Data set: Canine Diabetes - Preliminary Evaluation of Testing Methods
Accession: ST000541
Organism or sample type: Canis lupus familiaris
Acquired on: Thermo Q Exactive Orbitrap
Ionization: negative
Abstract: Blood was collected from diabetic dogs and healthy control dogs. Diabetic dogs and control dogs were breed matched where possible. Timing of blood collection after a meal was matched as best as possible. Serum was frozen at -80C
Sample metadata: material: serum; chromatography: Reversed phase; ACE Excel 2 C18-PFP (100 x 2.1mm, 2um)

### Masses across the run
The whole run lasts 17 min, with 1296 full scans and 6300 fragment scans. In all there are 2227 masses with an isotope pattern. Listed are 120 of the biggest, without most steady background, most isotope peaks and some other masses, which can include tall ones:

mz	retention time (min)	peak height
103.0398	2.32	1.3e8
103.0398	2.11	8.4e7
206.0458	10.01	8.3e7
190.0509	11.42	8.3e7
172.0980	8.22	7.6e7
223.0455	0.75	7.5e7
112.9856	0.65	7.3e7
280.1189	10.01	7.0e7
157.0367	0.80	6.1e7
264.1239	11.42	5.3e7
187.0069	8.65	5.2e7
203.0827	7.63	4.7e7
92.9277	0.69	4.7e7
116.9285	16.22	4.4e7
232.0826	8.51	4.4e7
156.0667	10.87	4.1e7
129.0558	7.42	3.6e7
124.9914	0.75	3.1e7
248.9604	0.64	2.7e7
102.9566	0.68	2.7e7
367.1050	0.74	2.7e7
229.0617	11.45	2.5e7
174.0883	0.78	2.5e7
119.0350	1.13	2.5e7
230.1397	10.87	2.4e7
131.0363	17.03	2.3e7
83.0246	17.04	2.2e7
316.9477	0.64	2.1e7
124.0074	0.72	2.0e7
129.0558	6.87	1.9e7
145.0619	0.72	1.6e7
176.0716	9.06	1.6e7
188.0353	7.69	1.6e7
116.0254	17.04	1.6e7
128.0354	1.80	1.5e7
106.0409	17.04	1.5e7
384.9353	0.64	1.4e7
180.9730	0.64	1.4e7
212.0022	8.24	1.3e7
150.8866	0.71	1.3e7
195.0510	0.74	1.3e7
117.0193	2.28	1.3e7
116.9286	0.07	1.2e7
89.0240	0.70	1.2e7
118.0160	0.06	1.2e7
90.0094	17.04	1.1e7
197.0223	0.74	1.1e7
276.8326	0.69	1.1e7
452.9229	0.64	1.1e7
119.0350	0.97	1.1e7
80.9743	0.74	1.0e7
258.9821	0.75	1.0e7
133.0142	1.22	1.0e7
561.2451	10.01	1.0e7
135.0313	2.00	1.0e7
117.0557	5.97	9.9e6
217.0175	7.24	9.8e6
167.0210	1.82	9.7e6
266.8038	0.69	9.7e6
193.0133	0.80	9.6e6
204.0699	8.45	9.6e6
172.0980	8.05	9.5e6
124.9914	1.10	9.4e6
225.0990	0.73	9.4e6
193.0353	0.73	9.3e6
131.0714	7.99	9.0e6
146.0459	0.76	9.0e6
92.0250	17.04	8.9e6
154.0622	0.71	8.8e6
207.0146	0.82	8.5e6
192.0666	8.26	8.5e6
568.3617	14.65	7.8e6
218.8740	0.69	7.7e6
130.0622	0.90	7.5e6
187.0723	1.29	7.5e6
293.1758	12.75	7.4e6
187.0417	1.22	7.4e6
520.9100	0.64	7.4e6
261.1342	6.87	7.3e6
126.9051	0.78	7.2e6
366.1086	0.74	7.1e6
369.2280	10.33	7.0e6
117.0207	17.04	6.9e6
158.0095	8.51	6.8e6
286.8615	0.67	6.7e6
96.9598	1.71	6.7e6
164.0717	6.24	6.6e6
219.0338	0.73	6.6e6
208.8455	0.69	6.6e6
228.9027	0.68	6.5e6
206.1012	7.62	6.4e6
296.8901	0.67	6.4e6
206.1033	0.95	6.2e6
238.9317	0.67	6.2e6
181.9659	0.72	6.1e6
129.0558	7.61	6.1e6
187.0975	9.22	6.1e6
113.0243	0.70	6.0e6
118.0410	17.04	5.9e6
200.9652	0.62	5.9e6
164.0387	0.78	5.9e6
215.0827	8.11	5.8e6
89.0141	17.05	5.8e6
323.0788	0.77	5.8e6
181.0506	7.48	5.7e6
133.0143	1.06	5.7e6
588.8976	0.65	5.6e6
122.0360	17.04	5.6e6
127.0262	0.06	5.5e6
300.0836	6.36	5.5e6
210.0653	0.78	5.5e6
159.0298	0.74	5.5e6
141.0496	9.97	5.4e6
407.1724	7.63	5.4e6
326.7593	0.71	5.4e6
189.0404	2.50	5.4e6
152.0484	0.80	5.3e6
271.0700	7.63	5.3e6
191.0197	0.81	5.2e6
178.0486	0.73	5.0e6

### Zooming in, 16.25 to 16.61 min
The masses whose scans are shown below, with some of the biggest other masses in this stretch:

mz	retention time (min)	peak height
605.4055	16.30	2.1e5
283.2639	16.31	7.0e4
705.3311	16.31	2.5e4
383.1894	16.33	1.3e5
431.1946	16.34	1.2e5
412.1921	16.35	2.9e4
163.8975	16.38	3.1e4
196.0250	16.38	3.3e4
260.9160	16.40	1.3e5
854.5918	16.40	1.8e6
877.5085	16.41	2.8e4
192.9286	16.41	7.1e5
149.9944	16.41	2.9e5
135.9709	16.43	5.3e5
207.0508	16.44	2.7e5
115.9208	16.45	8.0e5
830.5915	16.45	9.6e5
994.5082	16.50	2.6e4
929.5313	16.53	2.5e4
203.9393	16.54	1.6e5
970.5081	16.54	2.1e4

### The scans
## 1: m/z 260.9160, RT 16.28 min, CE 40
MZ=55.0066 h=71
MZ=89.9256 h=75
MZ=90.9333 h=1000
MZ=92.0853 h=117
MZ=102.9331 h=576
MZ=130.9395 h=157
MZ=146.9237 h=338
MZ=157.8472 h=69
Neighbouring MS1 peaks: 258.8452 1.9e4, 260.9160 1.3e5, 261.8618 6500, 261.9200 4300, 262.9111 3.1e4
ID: Likely inorganic or metal-containing ion. Estimated probability 0.80.

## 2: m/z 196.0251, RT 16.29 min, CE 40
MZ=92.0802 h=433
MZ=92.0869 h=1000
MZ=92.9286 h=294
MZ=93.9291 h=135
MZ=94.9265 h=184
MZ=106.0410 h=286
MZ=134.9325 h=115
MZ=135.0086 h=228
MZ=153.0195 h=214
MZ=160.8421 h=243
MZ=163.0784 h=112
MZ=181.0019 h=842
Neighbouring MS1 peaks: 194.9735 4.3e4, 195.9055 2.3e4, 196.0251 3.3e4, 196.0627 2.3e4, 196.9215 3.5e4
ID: Likely formula C8H7NO5 ([M-H]-, ion C8H6NO5-). Some main peaks are unassigned, so the spectrum may be mixed. The spectrum may be mixed.

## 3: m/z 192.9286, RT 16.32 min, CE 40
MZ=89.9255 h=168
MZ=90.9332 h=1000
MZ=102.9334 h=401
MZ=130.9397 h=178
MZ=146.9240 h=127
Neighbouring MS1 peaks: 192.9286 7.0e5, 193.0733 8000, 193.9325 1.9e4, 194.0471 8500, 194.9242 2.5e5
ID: Likely inorganic or metal-containing ion. Estimated probability 0.80.

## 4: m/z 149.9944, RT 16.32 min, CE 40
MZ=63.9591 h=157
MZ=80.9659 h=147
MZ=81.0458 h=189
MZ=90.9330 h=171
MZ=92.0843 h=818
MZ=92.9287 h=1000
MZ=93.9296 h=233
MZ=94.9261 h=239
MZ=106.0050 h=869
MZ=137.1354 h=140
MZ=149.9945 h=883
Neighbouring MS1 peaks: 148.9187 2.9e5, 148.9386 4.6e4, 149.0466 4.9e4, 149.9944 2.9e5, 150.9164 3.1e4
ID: Likely inorganic or metal-containing ion. A better scan would help confirm this. Estimated probability 0.78.

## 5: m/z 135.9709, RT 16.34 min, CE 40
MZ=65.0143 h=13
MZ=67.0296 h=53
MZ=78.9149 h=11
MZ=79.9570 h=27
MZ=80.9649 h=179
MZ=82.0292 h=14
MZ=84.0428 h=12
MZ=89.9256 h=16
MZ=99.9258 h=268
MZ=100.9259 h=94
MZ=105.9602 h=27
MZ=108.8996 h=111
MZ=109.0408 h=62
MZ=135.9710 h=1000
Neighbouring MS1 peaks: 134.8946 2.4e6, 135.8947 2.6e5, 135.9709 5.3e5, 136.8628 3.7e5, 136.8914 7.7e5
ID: Likely formula C2H3NO4S ([M-H]-, ion C2H2NO4S-).

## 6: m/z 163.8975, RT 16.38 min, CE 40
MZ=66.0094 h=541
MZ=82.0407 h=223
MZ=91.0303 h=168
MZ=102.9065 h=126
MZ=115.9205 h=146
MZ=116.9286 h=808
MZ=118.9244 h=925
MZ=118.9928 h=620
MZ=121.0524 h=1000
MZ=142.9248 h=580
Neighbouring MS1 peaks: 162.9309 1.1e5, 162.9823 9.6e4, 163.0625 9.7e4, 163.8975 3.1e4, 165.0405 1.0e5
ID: Likely inorganic or metal-containing ion. Estimated probability 0.80. The spectrum may be mixed.

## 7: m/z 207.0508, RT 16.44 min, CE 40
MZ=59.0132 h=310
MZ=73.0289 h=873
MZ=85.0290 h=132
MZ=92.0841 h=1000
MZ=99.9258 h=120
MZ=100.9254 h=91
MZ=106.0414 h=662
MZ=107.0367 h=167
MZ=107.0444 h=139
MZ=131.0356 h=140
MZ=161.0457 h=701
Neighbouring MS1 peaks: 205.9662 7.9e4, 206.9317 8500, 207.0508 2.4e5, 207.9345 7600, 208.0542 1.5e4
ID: Ion formula C7H11O7-; adduct and structure open. Estimated probability 1.00.
Peaks:
  59.0132 C2H3O2-
  73.0289 C3H5O2-
  85.0290 C4H5O2-
  131.0356 C5H7O4- (loss of C2H4O3)
  161.0457 C6H9O5- (loss of CH2O2)

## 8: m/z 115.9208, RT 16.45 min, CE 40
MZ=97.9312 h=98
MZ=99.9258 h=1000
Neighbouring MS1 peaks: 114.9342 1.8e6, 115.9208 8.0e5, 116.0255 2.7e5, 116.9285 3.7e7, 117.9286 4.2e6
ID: Likely inorganic or metal-containing ion. A better scan would help confirm this. Estimated probability 0.78.

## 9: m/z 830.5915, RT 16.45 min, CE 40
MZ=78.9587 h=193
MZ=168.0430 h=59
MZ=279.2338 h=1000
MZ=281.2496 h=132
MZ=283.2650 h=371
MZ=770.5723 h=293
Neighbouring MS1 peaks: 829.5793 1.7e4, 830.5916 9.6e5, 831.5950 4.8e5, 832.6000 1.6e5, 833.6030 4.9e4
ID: Fragments are those of a phosphatidylcholine. Mass fits PC 36:2, C44H84NO8P, as [M+HCOO]-.
Peaks:
  78.9587 O3P-
  168.0430 C4H11NO4P-
  279.2338 C18H31O2-
  281.2496 C18H33O2-
  283.2650 C18H35O2-
  770.5723 C43H81NO8P- (loss of C2H4O2)

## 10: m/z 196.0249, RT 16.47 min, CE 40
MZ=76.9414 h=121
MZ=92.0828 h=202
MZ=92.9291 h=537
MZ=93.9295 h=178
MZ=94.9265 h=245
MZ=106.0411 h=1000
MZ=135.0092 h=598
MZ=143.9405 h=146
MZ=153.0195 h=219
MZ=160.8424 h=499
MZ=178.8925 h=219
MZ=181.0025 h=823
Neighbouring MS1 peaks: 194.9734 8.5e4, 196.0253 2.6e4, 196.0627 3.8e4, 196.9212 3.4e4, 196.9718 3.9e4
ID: Likely formula C8H7NO5 ([M-H]-, ion C8H6NO5-). The spectrum may be mixed.

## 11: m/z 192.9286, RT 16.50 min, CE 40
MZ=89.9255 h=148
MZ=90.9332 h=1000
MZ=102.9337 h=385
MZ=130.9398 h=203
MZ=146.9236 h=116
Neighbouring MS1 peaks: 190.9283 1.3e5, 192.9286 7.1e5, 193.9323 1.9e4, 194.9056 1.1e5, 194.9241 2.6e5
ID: Likely inorganic or metal-containing ion. Estimated probability 0.80.

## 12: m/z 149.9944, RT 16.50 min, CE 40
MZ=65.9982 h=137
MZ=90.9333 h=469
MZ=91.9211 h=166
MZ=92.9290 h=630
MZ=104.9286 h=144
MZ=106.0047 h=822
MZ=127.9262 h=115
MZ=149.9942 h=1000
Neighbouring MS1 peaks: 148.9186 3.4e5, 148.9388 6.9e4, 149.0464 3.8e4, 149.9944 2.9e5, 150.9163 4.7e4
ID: Likely inorganic or metal-containing ion. Estimated probability 0.80.

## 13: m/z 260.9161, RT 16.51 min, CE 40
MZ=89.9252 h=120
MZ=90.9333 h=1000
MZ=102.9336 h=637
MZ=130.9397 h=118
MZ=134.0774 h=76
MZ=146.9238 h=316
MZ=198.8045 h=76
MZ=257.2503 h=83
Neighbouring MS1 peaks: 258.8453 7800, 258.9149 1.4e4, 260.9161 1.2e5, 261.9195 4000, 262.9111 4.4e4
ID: Likely inorganic or metal-containing ion. Estimated probability 0.80.

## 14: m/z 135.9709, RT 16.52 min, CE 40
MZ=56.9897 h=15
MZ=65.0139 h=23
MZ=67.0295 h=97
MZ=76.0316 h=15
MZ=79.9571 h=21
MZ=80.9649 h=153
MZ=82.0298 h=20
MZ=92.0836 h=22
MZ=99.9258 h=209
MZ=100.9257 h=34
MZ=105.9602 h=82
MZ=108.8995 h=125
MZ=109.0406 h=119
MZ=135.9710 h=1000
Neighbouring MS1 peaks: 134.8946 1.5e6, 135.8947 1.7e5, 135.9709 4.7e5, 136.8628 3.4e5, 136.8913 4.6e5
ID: Likely formula C2H3NO4S ([M-H]-, ion C2H2NO4S-).

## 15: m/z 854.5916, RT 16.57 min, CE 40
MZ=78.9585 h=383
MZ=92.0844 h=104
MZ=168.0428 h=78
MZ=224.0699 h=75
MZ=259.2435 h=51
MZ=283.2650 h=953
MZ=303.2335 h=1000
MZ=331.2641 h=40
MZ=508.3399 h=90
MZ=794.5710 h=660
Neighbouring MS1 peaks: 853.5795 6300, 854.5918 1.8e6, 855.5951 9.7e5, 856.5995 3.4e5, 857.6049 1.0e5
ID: Level 3: PC 18:0_20:4 | C46H84NO8P | [M+HCOO]-.
Peaks:
  78.9585 O3P-
  168.0428 C4H11NO4P-
  224.0699 C7H15NO5P-
  259.2435 C19H31-
  283.2650 C18H35O2-
  303.2335 C20H31O2-
  331.2641 C22H35O2-
  508.3399 C25H51NO7P-
  794.5710 C45H81NO8P- (loss of C2H4O2)

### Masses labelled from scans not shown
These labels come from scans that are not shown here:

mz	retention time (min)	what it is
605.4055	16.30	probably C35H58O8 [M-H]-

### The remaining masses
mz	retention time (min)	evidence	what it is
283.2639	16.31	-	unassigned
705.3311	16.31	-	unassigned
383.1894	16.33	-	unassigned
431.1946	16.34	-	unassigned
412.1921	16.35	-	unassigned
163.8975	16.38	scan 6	probably an inorganic or metal-containing ion
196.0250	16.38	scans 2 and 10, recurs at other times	probably C8H7NO5 [M-H]- (the spectrum may be mixed) (perhaps background, or a peak's tail)
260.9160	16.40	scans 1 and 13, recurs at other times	probably an inorganic or metal-containing ion (perhaps background, or a peak's tail)
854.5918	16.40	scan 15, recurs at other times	PC 18:0_20:4, C46H84NO8P [M+HCOO]- (perhaps background, or a peak's tail)
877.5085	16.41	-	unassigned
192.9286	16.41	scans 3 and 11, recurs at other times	probably an inorganic or metal-containing ion (perhaps background, or a peak's tail)
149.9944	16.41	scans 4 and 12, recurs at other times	probably an inorganic or metal-containing ion (perhaps background, or a peak's tail)
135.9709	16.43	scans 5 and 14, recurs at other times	probably C2H3NO4S [M-H]- (perhaps background, or a peak's tail)
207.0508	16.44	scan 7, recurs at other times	C7H11O7- (perhaps background, or a peak's tail)
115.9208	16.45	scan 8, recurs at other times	probably an inorganic or metal-containing ion (perhaps background, or a peak's tail)
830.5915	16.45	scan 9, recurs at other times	PC 36:2, C44H84NO8P [M+HCOO]- (perhaps background, or a peak's tail)
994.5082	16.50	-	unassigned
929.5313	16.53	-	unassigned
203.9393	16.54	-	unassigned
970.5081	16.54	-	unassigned